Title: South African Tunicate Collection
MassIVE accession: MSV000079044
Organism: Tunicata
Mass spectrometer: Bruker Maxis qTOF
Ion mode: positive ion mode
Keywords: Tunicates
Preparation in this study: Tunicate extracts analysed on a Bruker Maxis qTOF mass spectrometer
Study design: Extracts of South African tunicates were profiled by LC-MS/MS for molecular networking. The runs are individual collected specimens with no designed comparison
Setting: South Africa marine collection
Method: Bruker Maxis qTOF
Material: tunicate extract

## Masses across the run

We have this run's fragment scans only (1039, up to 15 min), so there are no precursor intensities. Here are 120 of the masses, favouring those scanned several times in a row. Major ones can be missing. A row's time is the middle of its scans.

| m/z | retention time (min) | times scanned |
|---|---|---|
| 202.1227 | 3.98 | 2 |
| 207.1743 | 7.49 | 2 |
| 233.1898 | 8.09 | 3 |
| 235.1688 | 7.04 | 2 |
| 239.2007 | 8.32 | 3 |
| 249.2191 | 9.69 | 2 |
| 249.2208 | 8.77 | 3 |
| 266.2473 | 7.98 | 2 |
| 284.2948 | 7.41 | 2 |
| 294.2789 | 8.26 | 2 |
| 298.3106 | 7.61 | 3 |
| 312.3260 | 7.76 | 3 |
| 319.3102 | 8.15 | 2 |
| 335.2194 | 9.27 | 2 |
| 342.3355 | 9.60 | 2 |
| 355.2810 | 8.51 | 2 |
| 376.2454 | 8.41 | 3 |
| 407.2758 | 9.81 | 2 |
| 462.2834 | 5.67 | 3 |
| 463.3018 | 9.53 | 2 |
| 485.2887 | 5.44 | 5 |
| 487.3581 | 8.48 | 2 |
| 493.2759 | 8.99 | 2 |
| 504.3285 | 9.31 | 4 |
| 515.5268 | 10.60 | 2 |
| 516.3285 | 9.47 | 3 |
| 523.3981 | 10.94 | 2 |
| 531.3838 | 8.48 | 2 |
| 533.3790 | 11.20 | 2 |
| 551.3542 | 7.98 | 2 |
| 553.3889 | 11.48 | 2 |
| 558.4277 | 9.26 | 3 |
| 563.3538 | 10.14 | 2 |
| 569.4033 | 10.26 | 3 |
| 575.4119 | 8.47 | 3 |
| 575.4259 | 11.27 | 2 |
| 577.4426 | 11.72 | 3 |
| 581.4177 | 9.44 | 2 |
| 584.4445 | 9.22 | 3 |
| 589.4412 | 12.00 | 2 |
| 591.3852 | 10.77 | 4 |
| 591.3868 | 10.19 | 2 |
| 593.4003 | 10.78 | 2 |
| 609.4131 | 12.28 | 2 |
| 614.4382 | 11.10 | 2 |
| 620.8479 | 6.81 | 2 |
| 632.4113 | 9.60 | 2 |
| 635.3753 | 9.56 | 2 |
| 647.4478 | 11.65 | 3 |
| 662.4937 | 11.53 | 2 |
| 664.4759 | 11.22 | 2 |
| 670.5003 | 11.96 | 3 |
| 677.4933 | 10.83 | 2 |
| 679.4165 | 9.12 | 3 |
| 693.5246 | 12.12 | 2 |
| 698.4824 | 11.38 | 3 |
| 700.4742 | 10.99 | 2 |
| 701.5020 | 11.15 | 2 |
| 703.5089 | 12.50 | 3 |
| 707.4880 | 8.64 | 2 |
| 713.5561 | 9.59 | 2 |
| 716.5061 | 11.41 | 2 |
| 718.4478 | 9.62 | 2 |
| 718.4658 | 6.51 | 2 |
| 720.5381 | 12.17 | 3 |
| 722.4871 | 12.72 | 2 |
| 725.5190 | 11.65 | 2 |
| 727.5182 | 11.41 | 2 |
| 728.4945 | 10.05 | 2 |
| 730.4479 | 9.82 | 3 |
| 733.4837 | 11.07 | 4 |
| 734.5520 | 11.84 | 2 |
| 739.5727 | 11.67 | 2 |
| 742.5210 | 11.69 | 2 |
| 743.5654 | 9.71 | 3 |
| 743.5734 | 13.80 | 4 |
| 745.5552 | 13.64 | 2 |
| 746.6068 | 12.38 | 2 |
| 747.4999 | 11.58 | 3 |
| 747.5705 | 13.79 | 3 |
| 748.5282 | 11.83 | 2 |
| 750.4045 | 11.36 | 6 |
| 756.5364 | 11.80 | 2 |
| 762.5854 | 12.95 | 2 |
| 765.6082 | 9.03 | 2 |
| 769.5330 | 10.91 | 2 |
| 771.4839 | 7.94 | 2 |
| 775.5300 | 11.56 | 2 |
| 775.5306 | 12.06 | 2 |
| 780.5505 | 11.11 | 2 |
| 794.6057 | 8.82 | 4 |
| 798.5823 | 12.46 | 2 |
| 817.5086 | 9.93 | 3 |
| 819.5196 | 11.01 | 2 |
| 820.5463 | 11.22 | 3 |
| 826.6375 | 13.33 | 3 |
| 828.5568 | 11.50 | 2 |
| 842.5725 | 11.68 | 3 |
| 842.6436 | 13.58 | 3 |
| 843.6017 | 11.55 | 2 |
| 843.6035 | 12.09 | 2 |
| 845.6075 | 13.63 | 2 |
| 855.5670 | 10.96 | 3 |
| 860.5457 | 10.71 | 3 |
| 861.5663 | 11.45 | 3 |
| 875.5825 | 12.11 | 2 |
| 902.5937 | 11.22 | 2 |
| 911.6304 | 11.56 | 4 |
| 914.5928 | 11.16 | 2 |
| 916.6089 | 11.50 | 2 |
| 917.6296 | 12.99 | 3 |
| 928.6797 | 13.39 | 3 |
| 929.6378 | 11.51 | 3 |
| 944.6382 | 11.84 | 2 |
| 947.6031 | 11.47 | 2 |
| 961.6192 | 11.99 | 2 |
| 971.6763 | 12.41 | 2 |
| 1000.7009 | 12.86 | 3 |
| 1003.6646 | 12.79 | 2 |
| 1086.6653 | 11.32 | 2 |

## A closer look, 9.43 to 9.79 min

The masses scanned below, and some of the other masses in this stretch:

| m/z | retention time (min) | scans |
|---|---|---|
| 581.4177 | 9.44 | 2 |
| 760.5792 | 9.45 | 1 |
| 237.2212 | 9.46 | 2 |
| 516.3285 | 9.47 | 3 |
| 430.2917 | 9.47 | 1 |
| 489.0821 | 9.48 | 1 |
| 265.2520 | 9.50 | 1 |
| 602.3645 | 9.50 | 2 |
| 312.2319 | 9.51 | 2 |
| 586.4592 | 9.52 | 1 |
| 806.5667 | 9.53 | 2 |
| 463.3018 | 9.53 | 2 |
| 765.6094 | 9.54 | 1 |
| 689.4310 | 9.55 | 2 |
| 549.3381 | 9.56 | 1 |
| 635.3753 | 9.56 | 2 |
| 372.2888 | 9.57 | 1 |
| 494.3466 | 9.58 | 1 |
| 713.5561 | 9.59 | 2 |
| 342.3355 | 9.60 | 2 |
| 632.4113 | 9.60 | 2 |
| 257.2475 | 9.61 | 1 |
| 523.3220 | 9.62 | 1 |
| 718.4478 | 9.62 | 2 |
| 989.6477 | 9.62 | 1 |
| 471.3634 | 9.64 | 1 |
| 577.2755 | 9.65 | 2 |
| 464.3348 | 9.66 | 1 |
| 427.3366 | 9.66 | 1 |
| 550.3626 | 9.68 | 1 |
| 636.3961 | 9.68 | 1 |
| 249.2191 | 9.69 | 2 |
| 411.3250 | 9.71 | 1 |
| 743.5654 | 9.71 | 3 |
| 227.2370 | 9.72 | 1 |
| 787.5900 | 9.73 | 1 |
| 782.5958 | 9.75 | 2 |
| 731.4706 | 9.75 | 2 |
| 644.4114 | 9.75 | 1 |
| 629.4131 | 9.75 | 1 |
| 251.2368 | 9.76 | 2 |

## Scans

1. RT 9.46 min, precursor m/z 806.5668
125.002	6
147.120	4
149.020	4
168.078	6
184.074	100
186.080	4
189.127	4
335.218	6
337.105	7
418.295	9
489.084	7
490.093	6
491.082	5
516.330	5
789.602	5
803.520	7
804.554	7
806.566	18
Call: PC 38:6, C46H80NO8P, [M+H]+; phosphatidylcholine by its class-specific fragments.
Peaks:
- 806.566 C46H81NO8P+ precursor
- 418.295 C25H40NO4+
- 189.127 C13H17O+
- 184.074 C5H15NO4P+
- 168.078 C5H15NO3P+

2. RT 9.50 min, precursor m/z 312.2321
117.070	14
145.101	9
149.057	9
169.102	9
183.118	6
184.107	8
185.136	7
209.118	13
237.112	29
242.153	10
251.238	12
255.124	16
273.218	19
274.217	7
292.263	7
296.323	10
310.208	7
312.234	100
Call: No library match. Formula: undetermined. Fragments with one fitting formula: 169.102 C13H13+, 117.070 C9H9+.

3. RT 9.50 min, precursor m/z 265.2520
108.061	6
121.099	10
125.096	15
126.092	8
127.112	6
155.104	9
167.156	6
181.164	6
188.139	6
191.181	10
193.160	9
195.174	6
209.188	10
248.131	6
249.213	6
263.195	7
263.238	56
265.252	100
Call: C18H33O+; most likely C18H32O as [M+H]+. No structure assigned.

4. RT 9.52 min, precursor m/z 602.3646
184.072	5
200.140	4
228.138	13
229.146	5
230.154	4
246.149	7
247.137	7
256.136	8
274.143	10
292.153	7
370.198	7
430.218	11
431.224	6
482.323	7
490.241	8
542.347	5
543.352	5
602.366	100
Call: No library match. Formula: undetermined. Losses from the precursor: C2H4O2 to 542.347.

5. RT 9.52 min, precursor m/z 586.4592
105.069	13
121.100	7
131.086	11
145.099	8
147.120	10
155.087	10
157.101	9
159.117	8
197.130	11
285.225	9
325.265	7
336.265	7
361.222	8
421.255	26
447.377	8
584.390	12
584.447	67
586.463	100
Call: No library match. Formula: undetermined. Fragments with one fitting formula: 159.117 C12H15+, 157.101 C12H13+, 155.087 C12H11+, 131.086 C10H11+.

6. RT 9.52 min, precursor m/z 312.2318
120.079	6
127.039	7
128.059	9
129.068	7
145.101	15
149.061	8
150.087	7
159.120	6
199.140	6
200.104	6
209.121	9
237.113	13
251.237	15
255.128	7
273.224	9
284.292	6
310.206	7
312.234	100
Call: Tentative composition C21H30NO+.

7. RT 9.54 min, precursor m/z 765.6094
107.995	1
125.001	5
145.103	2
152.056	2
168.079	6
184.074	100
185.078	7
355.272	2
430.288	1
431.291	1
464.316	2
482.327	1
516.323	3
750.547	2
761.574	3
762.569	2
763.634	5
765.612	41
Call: A weak lead: PC 33:0, C41H82NO8P, [M+NH4]+. Estimated probability 0.68.
Peaks:
- 765.612 C41H86N2O8P+ precursor
- 184.074 C5H15NO4P+
- 168.079 C5H15NO3P+
- 125.001 C2H6O4P+

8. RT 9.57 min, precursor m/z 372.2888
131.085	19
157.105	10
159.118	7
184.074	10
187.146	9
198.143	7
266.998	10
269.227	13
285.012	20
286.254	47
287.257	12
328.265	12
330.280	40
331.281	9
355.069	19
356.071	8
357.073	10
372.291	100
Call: Tentative composition C24H38NO2+. Estimated probability 0.89.
Peaks:
- 372.291 C24H38NO2+ precursor
- 330.280 C22H36NO+
- 328.265 C22H34NO+
- 286.254 C20H32N+
- 269.227 C20H29+
- 159.118 C12H15+
- 131.085 C10H11+

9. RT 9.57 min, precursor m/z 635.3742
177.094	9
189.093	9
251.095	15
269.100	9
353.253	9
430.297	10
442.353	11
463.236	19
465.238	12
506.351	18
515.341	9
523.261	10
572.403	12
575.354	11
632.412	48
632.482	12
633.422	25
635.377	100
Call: Tentative composition C33H56NaO10+. This scan alone may not settle the call. Much of the strong signal is not assigned to this ion.

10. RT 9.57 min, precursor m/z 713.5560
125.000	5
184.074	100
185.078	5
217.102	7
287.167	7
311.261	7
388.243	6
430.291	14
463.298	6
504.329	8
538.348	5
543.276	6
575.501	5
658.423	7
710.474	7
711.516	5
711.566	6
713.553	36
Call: Tentative composition C40H78N2O6P+. Estimated probability 0.58.
Peaks:
- 713.553 C40H78N2O6P+ precursor
- 463.298 C22H44N2O6P+
- 217.102 C17H13+
- 184.074 C5H15NO4P+
- 125.000 C2H6O4P+

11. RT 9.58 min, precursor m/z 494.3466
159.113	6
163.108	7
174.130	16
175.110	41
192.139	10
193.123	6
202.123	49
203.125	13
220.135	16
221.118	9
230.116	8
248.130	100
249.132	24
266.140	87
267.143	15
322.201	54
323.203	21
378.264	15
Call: C28H48NO6+; most likely C28H47NO6 as [M+H]+. No structure assigned. This ion alone may not settle the call. Estimated probability 0.85.
Peaks:
- 378.264 C22H36NO4+
- 322.201 C18H28NO4+
- 266.140 C14H20NO4+
- 248.130 C14H18NO3+
- 221.118 C13H17O3+
- 220.135 C13H18NO2+
- 202.123 C13H16NO+
- 193.123 C12H17O2+
- 192.139 C12H18NO+

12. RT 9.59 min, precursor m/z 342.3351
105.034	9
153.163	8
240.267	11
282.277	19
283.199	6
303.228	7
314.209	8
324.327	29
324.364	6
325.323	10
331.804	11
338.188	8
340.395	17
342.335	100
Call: Tentative composition C21H44NO2+.

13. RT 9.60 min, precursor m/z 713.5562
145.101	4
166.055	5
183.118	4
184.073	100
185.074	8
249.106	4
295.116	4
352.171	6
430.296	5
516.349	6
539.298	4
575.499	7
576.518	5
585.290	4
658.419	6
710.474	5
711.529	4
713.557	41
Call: Tentative composition C40H78N2O6P+. Estimated probability 0.58.
Peaks:
- 713.557 C40H78N2O6P+ precursor
- 516.349 C27H51NO6P+
- 184.073 C5H15NO4P+
- 183.118 C14H15+

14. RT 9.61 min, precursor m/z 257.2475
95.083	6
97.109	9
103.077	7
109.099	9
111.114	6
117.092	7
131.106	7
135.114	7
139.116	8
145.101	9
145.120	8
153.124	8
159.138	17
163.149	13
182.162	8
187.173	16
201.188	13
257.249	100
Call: Composition C16H33O2+; not identified further.

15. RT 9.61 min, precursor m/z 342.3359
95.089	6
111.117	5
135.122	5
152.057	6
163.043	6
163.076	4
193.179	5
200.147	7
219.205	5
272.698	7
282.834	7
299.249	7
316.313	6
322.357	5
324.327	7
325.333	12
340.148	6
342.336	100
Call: Tentative composition C21H44NO2+.

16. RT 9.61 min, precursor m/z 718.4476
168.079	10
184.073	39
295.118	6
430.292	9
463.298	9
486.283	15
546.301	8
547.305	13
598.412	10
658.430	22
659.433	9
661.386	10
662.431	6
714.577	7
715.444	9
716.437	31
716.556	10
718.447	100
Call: Level 3: PC 32:8 | C40H64NO8P | [M+H]+.
Peaks:
- 718.447 C40H65NO8P+ precursor
- 661.386 C37H58O8P+
- 546.301 C30H45NO6P+
- 463.298 C27H44O4P+
- 430.292 C19H45NO7P+
- 184.073 C5H15NO4P+
- 168.079 C5H15NO3P+

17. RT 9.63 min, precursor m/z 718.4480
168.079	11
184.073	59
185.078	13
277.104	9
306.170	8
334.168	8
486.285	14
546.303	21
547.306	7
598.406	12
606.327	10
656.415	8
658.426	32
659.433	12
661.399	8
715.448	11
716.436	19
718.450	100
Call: Fragments are those of a phosphatidylcholine. Mass fits PC 32:8, C40H64NO8P, as [M+H]+.
Peaks:
- 718.450 C40H65NO8P+ precursor
- 658.426 C38H61NO6P+
- 598.406 C36H57NO4P+
- 334.168 C18H24NO5+
- 306.170 C17H24NO4+
- 184.073 C5H15NO4P+
- 168.079 C5H15NO3P+

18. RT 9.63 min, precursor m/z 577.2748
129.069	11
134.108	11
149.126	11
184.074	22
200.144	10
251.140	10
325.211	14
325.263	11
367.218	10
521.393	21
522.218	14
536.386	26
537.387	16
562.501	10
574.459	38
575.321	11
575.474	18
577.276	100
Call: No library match. Formula: undetermined.

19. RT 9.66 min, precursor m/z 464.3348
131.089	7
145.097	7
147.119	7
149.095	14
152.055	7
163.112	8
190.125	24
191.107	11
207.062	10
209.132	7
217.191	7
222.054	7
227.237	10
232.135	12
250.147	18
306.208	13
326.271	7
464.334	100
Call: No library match. Formula: undetermined. Fragments with one fitting formula: 145.097 C6H13N2O2+.

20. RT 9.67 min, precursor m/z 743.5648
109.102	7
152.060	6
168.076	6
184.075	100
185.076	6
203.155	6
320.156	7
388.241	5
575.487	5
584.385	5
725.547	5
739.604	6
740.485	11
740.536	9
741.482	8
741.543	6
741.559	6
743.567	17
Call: A weak lead: SM 36:3;O3, C41H79N2O7P, [M+H]+. This scan alone may not settle the call. Estimated probability 0.69.
Peaks:
- 743.567 C41H80N2O7P+ precursor
- 203.155 C13H19N2+
- 109.102 C8H13+

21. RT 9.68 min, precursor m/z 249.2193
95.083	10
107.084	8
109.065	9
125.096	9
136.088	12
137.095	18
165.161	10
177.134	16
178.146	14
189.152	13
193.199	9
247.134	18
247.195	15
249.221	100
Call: Tentative composition C15H30NaO+. This ion alone may not settle the call.

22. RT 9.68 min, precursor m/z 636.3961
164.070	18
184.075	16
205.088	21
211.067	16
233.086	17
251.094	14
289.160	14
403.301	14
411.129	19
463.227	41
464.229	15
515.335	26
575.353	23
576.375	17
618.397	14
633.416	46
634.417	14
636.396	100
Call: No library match. Formula: undetermined. Losses from the precursor: C2H4O2 to 576.375.

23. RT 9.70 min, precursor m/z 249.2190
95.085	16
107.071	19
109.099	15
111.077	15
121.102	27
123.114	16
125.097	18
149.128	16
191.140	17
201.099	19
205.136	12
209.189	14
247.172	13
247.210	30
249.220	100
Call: Composition C15H30NaO+; not identified further. This ion alone may not settle the call.

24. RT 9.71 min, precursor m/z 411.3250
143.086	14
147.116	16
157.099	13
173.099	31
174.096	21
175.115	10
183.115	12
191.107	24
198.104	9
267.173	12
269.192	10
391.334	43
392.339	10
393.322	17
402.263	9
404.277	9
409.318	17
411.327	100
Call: Tentative composition C28H43O2+. Much of the strong signal is not assigned to this ion.

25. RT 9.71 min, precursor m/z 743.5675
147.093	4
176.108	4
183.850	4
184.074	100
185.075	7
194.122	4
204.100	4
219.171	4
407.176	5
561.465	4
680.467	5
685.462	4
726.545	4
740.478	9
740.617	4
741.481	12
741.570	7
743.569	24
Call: Probably SM 36:3;O3, C41H79N2O7P, as [M+H]+. Estimated probability 0.75.
Peaks:
- 743.569 C41H80N2O7P+ precursor
- 726.545 C41H77NO7P+
- 219.171 C10H23N2O3+
- 184.074 C5H15NO4P+
- 176.108 C11H14NO+

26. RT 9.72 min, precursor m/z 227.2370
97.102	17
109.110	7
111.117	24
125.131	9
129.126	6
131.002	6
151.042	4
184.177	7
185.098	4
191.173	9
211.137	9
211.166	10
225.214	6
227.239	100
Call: C15H31O+; most likely C15H30O as [M+H]+. No structure assigned.

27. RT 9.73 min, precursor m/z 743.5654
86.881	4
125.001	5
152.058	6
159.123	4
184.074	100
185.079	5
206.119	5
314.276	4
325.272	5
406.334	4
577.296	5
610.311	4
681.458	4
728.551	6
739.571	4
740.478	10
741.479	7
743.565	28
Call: Probably SM 36:3;O3, C41H79N2O7P, as [M+H]+. This scan alone may not settle the call. Estimated probability 0.70.
Peaks:
- 743.565 C41H80N2O7P+ precursor
- 406.334 C25H44NO3+
- 325.272 C20H37O3+
- 206.119 C12H16NO2+
- 184.074 C5H15NO4P+
- 125.001 C2H6O4P+

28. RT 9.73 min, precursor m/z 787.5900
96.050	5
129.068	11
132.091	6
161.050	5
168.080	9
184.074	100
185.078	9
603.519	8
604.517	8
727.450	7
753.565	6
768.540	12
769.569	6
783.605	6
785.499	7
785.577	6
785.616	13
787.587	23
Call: Tentative composition C43H84N2O8P+.
Peaks:
- 184.074 C5H15NO4P+

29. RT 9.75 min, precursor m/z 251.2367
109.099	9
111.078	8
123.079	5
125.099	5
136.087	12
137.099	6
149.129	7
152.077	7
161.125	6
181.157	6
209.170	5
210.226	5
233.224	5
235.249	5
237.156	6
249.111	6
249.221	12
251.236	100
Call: Tentative composition C17H31O+.

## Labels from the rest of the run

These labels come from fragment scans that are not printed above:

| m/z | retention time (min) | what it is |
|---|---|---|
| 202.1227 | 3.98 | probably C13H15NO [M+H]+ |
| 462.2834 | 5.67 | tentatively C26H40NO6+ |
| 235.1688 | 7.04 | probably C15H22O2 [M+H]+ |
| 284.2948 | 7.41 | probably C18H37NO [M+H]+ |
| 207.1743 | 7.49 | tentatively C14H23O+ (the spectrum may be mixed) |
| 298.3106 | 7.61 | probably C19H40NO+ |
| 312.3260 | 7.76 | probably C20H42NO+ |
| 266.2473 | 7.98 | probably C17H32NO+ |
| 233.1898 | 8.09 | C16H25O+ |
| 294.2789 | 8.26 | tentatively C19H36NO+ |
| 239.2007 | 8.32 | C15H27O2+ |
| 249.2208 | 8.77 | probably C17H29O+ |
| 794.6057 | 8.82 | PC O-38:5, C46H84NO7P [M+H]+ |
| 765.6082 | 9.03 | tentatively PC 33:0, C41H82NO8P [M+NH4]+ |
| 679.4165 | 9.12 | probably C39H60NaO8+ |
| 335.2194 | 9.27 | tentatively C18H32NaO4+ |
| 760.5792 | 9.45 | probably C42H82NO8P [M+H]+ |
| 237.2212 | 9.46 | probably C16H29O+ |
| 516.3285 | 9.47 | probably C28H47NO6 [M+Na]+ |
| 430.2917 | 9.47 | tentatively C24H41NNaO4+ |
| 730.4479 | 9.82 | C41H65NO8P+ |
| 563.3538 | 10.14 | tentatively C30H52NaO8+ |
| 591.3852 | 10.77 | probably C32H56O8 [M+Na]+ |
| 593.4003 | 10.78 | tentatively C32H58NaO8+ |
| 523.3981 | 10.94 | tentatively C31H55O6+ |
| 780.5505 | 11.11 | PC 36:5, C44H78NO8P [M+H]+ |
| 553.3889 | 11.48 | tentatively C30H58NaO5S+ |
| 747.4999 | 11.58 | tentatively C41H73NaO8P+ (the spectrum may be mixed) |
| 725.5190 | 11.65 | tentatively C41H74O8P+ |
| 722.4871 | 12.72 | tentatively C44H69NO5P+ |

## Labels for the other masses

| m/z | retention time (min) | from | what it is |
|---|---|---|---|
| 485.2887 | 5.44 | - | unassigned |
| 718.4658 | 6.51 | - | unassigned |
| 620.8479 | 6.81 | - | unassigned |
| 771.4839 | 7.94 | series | likely a PEG-type polymer or detergent, one of a series with steps of C2H4O |
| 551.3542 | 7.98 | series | likely a PEG-type polymer or detergent, one of a series with steps of C2H4O |
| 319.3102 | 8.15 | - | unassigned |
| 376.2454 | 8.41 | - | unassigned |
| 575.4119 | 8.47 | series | likely a PEG-type polymer or detergent, one of a series with steps of C2H4O |
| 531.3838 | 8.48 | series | likely a PEG-type polymer or detergent, one of a series with steps of C2H4O |
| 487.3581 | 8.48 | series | likely a PEG-type polymer or detergent, one of a series with steps of C2H4O |
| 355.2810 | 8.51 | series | likely a PEG-type polymer or detergent, one of a series with steps of C2H4O |
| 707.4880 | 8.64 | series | likely a PEG-type polymer or detergent, one of a series with steps of C2H4O |
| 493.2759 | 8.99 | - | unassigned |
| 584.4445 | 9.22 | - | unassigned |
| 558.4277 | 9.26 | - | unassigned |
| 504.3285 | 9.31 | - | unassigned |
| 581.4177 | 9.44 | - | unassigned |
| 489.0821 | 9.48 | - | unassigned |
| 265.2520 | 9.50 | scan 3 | probably C18H32O [M+H]+ |
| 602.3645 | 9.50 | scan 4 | unassigned |
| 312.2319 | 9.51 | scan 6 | tentatively C21H30NO+ |
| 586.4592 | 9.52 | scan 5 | unassigned |
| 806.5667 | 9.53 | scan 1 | PC 38:6, C46H80NO8P [M+H]+ |
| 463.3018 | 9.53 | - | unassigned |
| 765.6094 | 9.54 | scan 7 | tentatively PC 33:0, C41H82NO8P [M+NH4]+ |
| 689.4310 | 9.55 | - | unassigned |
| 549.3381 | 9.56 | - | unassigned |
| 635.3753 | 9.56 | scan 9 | tentatively C33H56NaO10+ (the spectrum may be mixed) |
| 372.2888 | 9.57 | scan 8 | tentatively C24H38NO2+ |
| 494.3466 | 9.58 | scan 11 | probably C28H47NO6 [M+H]+ |
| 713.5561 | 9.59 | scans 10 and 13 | tentatively C40H78N2O6P+ |
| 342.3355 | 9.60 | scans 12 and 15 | tentatively C21H44NO2+ |
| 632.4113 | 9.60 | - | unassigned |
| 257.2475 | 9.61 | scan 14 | probably C16H33O2+ |
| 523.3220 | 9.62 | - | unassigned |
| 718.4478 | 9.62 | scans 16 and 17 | PC 32:8, C40H64NO8P [M+H]+ |
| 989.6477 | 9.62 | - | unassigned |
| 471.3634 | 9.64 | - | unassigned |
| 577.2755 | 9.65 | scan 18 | unassigned |
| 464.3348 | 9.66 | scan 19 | unassigned |
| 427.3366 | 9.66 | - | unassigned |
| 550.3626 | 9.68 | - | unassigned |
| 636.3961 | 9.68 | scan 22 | unassigned |
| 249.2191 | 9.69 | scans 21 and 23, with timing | probably [M+Na]+ of the molecule that gives 227.2370 (C15H30O) |
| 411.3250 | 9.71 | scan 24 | tentatively C28H43O2+ (the spectrum may be mixed) |
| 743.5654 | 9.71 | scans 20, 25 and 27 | likely SM 36:3;O3, C41H79N2O7P [M+H]+ |
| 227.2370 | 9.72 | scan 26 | probably C15H30O [M+H]+ |
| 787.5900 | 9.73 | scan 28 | tentatively C43H84N2O8P+ |
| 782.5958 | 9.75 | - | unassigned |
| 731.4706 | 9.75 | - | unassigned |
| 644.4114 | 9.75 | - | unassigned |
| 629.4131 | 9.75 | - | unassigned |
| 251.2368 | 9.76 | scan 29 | tentatively C17H31O+ |
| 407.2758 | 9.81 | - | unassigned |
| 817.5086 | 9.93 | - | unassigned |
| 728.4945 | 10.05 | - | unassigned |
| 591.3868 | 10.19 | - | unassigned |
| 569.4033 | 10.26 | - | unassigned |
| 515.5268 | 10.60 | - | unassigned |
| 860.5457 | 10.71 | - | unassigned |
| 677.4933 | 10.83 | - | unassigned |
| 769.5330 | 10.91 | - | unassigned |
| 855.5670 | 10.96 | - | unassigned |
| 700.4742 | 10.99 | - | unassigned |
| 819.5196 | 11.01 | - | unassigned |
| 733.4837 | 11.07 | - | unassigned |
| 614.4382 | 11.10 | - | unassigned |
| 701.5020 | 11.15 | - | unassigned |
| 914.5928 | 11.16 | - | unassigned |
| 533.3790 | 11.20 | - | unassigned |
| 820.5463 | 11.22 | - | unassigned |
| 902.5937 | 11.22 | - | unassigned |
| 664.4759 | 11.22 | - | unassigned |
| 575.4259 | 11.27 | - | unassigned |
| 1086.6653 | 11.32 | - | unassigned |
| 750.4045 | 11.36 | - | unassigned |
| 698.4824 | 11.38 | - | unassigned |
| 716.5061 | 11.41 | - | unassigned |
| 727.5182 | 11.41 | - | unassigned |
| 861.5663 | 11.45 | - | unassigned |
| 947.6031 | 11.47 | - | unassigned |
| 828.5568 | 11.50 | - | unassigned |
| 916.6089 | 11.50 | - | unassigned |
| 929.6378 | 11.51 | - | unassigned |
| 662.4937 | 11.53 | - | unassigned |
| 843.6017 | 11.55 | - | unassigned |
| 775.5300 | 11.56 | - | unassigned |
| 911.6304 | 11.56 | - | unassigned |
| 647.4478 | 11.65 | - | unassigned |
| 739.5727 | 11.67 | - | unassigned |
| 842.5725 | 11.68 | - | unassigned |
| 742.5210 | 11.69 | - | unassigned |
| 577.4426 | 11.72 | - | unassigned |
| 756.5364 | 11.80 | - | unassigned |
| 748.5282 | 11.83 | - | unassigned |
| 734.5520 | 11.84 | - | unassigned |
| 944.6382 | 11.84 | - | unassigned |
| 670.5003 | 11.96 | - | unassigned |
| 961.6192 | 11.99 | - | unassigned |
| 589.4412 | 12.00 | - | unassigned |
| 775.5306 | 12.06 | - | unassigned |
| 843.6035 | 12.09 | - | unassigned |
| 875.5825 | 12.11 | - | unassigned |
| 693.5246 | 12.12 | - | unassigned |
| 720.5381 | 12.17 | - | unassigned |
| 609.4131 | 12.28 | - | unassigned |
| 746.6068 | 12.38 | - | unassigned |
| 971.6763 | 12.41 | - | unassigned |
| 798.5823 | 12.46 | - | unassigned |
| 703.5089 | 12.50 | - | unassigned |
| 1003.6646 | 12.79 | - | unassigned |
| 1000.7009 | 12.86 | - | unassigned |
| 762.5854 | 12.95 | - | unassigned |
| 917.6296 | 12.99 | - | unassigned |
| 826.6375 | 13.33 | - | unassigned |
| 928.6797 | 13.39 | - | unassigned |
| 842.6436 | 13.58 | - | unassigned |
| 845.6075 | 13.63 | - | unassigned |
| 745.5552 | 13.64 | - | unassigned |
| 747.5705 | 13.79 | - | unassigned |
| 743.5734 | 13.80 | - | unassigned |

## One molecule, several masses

- At 9.72 min, 2 masses probably come from one molecule, C15H30O: 227.2370 [M+H]+ and 249.2191 [M+Na]+.